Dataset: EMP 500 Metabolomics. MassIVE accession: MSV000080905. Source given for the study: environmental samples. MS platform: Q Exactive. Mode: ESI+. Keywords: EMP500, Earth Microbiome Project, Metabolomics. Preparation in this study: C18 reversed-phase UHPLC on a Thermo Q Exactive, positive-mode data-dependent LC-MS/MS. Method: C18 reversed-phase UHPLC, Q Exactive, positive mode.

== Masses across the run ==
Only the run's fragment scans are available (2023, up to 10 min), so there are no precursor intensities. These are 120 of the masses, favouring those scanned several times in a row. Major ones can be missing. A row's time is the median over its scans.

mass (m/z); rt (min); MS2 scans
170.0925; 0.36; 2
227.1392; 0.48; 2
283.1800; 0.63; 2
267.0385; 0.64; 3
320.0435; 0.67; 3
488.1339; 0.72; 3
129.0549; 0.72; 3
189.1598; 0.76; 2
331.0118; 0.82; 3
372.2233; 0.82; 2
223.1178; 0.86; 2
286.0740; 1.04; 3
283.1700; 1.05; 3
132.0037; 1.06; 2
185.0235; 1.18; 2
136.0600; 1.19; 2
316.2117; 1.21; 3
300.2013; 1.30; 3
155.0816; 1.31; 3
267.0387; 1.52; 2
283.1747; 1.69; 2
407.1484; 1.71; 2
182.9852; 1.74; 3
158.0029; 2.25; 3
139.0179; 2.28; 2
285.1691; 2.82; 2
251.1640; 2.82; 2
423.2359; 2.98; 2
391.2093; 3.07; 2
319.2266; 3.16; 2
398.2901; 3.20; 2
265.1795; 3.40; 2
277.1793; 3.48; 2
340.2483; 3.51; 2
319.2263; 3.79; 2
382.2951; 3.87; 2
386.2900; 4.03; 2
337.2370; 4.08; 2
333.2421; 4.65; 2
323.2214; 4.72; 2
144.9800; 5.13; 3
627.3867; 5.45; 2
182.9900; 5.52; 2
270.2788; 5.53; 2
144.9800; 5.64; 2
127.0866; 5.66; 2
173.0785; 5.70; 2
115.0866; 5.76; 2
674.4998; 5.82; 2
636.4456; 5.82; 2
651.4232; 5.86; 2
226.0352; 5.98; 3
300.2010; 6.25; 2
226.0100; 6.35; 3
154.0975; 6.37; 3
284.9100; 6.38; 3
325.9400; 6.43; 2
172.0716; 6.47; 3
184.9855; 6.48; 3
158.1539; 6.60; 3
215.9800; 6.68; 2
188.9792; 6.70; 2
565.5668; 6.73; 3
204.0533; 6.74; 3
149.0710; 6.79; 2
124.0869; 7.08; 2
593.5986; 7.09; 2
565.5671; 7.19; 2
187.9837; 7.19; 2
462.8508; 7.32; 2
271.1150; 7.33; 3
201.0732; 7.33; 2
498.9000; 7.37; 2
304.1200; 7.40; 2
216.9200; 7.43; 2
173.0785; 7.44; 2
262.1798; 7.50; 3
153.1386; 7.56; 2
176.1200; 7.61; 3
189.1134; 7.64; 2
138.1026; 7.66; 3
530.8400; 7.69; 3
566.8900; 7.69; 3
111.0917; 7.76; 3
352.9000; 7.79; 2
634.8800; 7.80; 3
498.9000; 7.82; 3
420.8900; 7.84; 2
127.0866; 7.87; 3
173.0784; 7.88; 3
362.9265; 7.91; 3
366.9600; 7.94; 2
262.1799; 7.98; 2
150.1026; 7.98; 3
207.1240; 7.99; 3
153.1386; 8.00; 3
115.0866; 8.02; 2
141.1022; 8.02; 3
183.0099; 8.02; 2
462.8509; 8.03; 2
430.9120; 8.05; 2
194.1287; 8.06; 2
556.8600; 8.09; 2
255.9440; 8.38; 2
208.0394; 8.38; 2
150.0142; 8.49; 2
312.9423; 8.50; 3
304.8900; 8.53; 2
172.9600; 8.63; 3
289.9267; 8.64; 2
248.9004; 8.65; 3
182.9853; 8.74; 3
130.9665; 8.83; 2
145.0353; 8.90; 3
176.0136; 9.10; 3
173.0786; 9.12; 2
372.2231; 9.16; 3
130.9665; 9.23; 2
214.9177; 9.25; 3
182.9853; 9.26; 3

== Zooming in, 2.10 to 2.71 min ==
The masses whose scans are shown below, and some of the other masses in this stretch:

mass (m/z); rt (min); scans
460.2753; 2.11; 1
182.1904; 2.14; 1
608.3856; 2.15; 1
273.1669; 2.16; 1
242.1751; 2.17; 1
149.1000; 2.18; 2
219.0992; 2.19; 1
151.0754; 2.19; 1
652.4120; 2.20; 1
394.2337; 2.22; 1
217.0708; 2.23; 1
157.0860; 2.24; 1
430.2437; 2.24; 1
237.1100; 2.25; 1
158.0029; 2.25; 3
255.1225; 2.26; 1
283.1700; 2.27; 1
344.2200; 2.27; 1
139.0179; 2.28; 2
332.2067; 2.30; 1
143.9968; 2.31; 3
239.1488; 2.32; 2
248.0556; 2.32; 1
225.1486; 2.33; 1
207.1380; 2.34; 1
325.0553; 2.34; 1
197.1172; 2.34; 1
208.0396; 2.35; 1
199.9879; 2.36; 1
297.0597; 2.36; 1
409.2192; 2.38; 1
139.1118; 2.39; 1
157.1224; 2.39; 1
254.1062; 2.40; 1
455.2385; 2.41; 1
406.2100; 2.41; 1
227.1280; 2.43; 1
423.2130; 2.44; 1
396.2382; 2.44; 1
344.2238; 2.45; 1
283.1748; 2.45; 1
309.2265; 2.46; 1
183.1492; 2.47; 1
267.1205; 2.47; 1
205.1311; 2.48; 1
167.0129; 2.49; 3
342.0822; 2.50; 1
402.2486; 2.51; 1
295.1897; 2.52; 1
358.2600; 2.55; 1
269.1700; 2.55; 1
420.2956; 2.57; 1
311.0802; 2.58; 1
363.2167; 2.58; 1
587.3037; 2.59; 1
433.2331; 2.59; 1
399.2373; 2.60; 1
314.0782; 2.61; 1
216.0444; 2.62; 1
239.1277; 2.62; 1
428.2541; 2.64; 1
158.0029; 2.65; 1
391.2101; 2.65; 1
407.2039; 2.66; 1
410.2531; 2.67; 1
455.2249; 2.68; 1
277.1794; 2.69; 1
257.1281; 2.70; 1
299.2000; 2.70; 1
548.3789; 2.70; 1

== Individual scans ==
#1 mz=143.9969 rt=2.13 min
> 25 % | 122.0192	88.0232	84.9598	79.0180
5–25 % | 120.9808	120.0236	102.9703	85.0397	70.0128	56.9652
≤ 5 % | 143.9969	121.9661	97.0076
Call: Low-mass fragments fit 79.0180 C5H3O+.

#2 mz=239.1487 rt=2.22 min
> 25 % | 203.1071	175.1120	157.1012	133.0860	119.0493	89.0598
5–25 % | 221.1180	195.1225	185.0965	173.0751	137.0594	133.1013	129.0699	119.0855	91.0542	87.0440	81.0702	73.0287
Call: Ion formula probably C10H23O6+. A better scan would help confirm this.

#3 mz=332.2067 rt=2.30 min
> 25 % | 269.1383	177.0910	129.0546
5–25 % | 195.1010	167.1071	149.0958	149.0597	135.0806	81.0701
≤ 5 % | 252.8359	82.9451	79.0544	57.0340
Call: Candidate ion formulas, none certain: C16H30NO6+, score 0.76. Under C16H30NO6+: peaks explained: 269.1383 C14H21O5+, 177.0910 C11H13O2+, 167.1071 C10H15O2+, 149.0958 C10H13O+, 149.0597 C9H9O2+, 135.0806 C9H11O+, 129.0546 C6H9O3+, 81.0701 C6H9+, 79.0544 C6H7+.

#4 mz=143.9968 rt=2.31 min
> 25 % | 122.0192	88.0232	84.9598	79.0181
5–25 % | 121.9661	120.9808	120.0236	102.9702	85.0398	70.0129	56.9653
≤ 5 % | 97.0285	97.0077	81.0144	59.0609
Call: Low-mass fragments fit 79.0181 C5H3O+.

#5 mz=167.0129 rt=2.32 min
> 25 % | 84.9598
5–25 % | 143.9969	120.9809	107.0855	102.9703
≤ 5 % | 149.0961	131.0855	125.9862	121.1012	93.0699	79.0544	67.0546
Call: Likely inorganic or metal-containing ion.

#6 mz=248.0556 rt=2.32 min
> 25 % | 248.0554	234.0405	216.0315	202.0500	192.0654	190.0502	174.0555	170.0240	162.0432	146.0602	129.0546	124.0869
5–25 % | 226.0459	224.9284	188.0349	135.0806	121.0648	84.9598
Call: C12H10NO5+; most likely C12H9NO5 as [M+H]+. No structure assigned.
Fragment ions:
  248.0554: C12H10NO5+ precursor
  234.0405: C11H8NO5+ loss of CH2
  202.0500: C11H8NO3+ loss of CH2O2
  192.0654: C10H10NO3+ loss of C2O2
  190.0502: C10H8NO3+ loss of C2H2O2
  188.0349: C10H6NO3+ loss of C2H4O2
  174.0555: C10H8NO2+ loss of C2H2O3
  146.0602: C9H8NO+

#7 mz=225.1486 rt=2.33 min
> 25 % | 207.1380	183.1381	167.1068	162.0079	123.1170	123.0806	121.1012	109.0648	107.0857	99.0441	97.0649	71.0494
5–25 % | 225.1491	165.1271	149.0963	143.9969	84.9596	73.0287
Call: Composition C13H21O3+; not identified further.
Fragment ions:
  225.1491: C13H21O3+ precursor
  207.1380: C13H19O2+ loss of H2O
  183.1381: C11H19O2+ loss of C2H2O
  167.1068: C10H15O2+ loss of C3H6O
  165.1271: C11H17O+ loss of C2H4O2
  149.0963: C10H13O+ loss of C3H8O2
  123.1170: C9H15+
  123.0806: C8H11O+
  121.1012: C9H13+
  109.0648: C7H9O+
  107.0857: C8H11+
  99.0441: C5H7O2+
  97.0649: C6H9O+
  73.0287: C3H5O2+
  71.0494: C4H7O+

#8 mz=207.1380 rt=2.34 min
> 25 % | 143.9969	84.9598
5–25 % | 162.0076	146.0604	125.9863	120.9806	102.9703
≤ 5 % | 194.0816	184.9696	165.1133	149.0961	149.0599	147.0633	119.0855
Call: Composition C13H19O2+; not identified further. A better scan would help confirm this. Some main peaks are unassigned, so the spectrum may be mixed.

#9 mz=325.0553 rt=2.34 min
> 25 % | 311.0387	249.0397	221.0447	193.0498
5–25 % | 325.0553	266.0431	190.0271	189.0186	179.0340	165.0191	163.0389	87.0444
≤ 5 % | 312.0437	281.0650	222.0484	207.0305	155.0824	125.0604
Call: C14H13O9+; most likely C14H12O9 as [M+H]+. No structure assigned.
Fragment ions:
  325.0553: C14H13O9+ precursor
  311.0387: C13H11O9+ loss of CH2
  266.0431: C12H10O7+•
  249.0397: C12H9O6+ loss of C2H4O3
  221.0447: C11H9O5+
  193.0498: C10H9O4+
  179.0340: C9H7O4+
  165.0191: C8H5O4+
  163.0389: C9H7O3+
  87.0444: C4H7O2+

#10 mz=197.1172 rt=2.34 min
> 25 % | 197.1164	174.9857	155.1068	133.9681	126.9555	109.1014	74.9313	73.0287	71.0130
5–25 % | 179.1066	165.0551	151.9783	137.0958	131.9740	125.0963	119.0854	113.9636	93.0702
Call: Composition C11H17O3+; not identified further.
Fragment ions:
  197.1164: C11H17O3+ precursor
  179.1066: C11H15O2+ loss of H2O
  155.1068: C9H15O2+ loss of C2H2O
  137.0958: C9H13O+ loss of C2H4O2
  125.0963: C8H13O+ loss of C3H4O2
  119.0854: C9H11+ loss of C2H6O3
  109.1014: C8H13+ loss of C3H4O3
  93.0702: C7H9+
  73.0287: C3H5O2+
  71.0130: C3H3O2+

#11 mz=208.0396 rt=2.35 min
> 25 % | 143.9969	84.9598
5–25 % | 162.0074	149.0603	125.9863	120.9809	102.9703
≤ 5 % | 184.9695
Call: Likely calcium adduct ion: CaC7H10N3O2+.

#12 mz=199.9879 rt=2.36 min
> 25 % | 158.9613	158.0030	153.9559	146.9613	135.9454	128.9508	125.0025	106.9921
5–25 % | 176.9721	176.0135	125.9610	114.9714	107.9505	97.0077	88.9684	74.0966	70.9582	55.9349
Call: Likely iron adduct ion: FeC5H8N2O3+.

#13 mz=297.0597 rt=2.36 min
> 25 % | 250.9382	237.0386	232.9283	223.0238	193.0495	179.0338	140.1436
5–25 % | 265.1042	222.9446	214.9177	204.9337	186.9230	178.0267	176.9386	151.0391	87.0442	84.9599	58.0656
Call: Ion formula probably C13H13O8+. Some main peaks are unassigned, so the spectrum may be mixed.

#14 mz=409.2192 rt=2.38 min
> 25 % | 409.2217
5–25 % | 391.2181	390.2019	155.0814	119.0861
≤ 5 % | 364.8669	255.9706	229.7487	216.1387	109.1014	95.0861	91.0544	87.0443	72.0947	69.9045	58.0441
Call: C20H34NaO7+; most likely C20H34O7 as [M+Na]+. No structure assigned. A better scan would help confirm this.
Fragment ions:
  409.2217: C20H34NaO7+ precursor
  119.0861: C9H11+
  109.1014: C8H13+
  95.0861: C7H11+
  91.0544: C7H7+
  87.0443: C4H7O2+

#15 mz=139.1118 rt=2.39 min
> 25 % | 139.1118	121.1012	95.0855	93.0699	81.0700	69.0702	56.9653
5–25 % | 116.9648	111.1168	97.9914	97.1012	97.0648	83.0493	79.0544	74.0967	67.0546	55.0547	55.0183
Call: Composition C9H15O+; not identified further.
Fragment ions:
  139.1118: C9H15O+ precursor
  121.1012: C9H13+ loss of H2O
  111.1168: C8H15+ loss of CO
  97.1012: C7H13+ loss of C2H2O
  97.0648: C6H9O+ loss of C3H6
  95.0855: C7H11+ loss of C2H4O
  93.0699: C7H9+ loss of C2H6O
  83.0493: C5H7O+ loss of C4H8
  81.0700: C6H9+ loss of C3H6O
  79.0544: C6H7+ loss of C3H8O
  69.0702: C5H9+ loss of C4H6O
  67.0546: C5H7+ loss of C4H8O
  55.0547: C4H7+ loss of C5H8O
  55.0183: C3H3O+ loss of C6H12
Candidates, with the chance of each:
  Trans,cis-2,6-Nonadienal, CCC=CCCC=CC=O as [M+H]+, p=10%
  4-Hydroxynonenal, CCCCCC(O)C=CC=O as [M+H-H2O]+, p=5%
  2-prop-2-enylcyclohexan-1-one, C=CCC1CCCCC1=O as [M+H]+, p=3%
  something else, p=82%

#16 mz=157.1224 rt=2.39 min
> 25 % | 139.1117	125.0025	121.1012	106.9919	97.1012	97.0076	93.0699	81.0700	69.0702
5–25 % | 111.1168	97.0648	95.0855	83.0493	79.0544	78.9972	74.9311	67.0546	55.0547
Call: Composition C9H17O2+; not identified further.
Fragment ions:
  139.1117: C9H15O+ loss of H2O
  121.1012: C9H13+ loss of 2 H2O
  111.1168: C8H15+ loss of CH2O2
  97.1012: C7H13+ loss of C2H4O2
  97.0648: C6H9O+ loss of C3H8O
  95.0855: C7H11+ loss of C2H6O2
  93.0699: C7H9+
  83.0493: C5H7O+ loss of C4H10O
  81.0700: C6H9+ loss of C3H8O2
  79.0544: C6H7+
  69.0702: C5H9+ loss of C4H8O2
  67.0546: C5H7+ loss of C4H10O2
  55.0547: C4H7+

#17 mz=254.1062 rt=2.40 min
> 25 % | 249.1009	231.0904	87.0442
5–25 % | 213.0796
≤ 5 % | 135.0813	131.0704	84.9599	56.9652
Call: Likely metal adduct ion.

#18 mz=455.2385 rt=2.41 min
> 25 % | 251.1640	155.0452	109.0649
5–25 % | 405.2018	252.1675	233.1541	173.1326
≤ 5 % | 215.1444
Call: Low-mass fragments fit 173.1326 C13H17+. Candidate ion formulas, none certain: C22H35N2O8+, score 0.22.

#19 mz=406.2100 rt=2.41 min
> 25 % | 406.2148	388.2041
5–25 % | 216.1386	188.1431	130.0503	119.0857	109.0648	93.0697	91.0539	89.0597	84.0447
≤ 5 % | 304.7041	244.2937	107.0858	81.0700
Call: Low-mass fragments fit 130.0503 C5H8NO3+, 119.0857 C9H11+, 93.0697 C7H9+, 91.0539 C7H7+, 89.0597 C4H9O2+, 84.0447 C4H6NO+.

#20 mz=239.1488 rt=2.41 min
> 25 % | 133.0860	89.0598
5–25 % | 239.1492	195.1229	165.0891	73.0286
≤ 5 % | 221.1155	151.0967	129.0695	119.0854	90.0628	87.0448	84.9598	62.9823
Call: Composition C10H23O6+; not identified further. Class: Organooxygen compounds. May be an in-source fragment.
Fragment ions:
  239.1492: C10H23O6+ precursor
  195.1229: C8H19O5+ loss of C2H4O
  133.0860: C6H13O3+
  89.0598: C4H9O2+
  73.0286: C3H5O2+

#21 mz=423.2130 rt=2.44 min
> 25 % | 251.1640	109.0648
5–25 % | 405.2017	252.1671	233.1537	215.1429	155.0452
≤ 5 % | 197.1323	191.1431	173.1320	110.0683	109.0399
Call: Candidate ion formulas, none certain: C21H31N2O7+, score 0.65. If right, neutral C21H30N2O7, [M+H]+. Under C21H31N2O7+: assigned ions: 405.2017 C21H29N2O6+, 251.1640 C15H23O3+, 233.1537 C15H21O2+, 215.1429 C15H19O+, 191.1431 C13H19O+, 173.1320 C13H17+, 155.0452 C6H7N2O3+, 109.0648 C7H9O+, 109.0399 C5H5N2O+.

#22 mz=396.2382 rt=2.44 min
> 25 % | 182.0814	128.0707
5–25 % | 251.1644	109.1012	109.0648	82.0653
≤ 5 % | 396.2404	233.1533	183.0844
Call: Composition C21H34NO6+; not identified further. A better scan would help confirm this.
Fragment ions:
  396.2404: C21H34NO6+ precursor
  251.1644: C15H23O3+
  182.0814: C9H12NO3+
  109.1012: C8H13+
  109.0648: C7H9O+

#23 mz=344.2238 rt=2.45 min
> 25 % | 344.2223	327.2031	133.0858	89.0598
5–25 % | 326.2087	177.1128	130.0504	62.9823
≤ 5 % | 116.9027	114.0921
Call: Ion formula probably C21H30NO3+. A better scan would help confirm this.
Fragment ions:
  344.2223: C21H30NO3+ precursor
  130.0504: C5H8NO3+
  114.0921: C6H12NO+

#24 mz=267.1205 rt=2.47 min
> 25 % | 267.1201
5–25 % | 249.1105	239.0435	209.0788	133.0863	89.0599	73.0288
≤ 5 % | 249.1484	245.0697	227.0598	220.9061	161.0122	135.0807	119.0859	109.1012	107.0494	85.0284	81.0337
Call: Ion formula probably C12H20NaO5+. A better scan would help confirm this.
Fragment ions:
  267.1201: C12H20NaO5+ precursor
  249.1105: C12H18NaO4+ loss of H2O
  209.0788: C9H14NaO4+ loss of C3H6O
  135.0807: C9H11O+
  133.0863: C6H13O3+
  119.0859: C9H11+
  109.1012: C8H13+
  107.0494: C7H7O+
  89.0599: C4H9O2+
  85.0284: C4H5O2+
  81.0337: C5H5O+
  73.0288: C3H5O2+

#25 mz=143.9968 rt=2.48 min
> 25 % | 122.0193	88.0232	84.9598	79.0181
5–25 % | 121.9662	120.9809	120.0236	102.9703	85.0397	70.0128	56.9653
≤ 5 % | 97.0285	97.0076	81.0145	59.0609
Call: Low-mass fragments fit 79.0181 C5H3O+.

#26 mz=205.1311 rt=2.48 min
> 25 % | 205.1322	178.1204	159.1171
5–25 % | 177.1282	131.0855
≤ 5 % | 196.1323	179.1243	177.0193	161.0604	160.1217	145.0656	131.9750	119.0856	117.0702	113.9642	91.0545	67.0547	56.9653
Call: Ion formula probably C10H18N2NaO+.
Fragment ions:
  205.1322: C10H18N2NaO+ precursor
  178.1204: C9H17NNaO+ loss of HCN
  131.0855: C10H11+

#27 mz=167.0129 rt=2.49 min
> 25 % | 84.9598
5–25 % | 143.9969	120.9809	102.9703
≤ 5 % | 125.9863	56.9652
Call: Likely inorganic or metal-containing ion.

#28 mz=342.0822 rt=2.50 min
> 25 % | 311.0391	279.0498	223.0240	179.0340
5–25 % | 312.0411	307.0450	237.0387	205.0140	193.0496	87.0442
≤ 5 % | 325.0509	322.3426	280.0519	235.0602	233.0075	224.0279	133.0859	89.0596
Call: C14H16NO9+; most likely C14H12O9 as [M+NH4]+. No structure assigned.
Fragment ions:
  311.0391: C13H11O9+ loss of CH5N
  307.0450: C14H11O8+ loss of H2O + NH3
  279.0498: C13H11O7+ loss of CH5NO2
  237.0387: C11H9O6+
  223.0240: C10H7O6+
  193.0496: C10H9O4+
  179.0340: C9H7O4+
  89.0596: C4H9O2+
  87.0442: C4H7O2+

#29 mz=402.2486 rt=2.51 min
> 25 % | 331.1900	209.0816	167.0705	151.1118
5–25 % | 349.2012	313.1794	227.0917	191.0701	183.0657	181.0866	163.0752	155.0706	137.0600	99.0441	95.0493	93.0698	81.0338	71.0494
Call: Ion formula probably C20H36NO7+.
Fragment ions:
  349.2012: C20H29O5+ loss of 2 H2O + NH3
  331.1900: C20H27O4+
  313.1794: C20H25O3+
  227.0917: C11H15O5+
  209.0816: C11H13O4+
  191.0701: C11H11O3+
  183.0657: C9H11O4+
  181.0866: C10H13O3+
  167.0705: C9H11O3+
  163.0752: C10H11O2+
  155.0706: C8H11O3+
  151.1118: C10H15O+
  137.0600: C8H9O2+
  99.0441: C5H7O2+
  95.0493: C6H7O+
  93.0698: C7H9+
  81.0338: C5H5O+
  71.0494: C4H7O+

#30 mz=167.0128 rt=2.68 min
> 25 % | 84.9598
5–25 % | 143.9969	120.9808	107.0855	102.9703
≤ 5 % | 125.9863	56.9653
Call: Likely inorganic or metal-containing ion.

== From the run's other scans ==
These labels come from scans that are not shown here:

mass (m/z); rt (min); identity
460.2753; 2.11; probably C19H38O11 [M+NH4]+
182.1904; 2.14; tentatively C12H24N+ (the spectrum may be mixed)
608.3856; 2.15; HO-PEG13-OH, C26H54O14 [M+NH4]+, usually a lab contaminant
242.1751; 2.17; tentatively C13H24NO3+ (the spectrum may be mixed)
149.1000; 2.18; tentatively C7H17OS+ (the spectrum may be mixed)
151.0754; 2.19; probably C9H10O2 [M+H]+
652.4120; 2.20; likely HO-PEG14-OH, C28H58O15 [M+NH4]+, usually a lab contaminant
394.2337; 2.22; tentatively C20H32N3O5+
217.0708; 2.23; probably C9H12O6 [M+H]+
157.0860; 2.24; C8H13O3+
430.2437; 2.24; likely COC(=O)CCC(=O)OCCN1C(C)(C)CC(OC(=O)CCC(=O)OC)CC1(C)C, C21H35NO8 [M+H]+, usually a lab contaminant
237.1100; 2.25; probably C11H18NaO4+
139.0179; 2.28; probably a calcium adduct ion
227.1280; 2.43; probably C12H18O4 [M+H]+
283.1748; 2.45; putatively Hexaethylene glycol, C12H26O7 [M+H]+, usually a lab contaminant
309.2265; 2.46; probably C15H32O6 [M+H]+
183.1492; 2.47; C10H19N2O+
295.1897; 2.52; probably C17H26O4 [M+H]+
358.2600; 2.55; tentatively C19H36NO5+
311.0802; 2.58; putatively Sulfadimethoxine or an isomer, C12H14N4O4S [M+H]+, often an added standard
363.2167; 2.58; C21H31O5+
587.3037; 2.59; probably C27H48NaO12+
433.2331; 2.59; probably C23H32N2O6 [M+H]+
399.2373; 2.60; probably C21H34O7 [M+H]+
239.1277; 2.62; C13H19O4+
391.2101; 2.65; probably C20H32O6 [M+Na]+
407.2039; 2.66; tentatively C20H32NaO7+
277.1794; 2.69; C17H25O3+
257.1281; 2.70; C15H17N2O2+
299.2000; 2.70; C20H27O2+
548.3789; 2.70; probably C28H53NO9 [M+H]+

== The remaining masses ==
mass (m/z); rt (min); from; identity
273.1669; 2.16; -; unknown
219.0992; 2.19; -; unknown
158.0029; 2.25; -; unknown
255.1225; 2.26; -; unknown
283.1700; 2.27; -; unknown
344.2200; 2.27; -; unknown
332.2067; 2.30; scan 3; unknown
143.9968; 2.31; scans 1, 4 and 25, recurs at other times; unknown (perhaps background, or a peak's tail)
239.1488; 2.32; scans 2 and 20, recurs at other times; tentatively C10H23O6+ (perhaps background, or a peak's tail)
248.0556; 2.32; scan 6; probably C12H9NO5 [M+H]+
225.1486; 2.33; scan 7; C13H21O3+
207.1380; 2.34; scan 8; probably C13H19O2+ (the spectrum may be mixed)
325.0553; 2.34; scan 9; probably C14H12O9 [M+H]+
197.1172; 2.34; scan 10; C11H17O3+
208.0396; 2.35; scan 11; probably a calcium adduct ion
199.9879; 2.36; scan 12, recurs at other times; probably an iron adduct ion (perhaps background, or a peak's tail)
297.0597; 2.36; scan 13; tentatively C13H13O8+ (the spectrum may be mixed)
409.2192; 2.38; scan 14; probably C20H34O7 [M+Na]+
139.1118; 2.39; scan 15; C9H15O+
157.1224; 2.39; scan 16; C9H17O2+
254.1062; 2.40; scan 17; probably a metal adduct ion
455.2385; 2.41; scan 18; unknown
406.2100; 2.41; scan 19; unknown
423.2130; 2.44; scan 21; unknown
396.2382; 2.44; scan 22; probably C21H34NO6+
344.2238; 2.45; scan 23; tentatively C21H30NO3+
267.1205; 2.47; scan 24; tentatively C12H20NaO5+
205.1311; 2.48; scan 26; tentatively C10H18N2NaO+
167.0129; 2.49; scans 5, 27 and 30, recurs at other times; probably an inorganic or metal-containing ion (perhaps background, or a peak's tail)
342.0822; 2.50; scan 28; probably C14H12O9 [M+NH4]+
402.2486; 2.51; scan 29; tentatively C20H36NO7+
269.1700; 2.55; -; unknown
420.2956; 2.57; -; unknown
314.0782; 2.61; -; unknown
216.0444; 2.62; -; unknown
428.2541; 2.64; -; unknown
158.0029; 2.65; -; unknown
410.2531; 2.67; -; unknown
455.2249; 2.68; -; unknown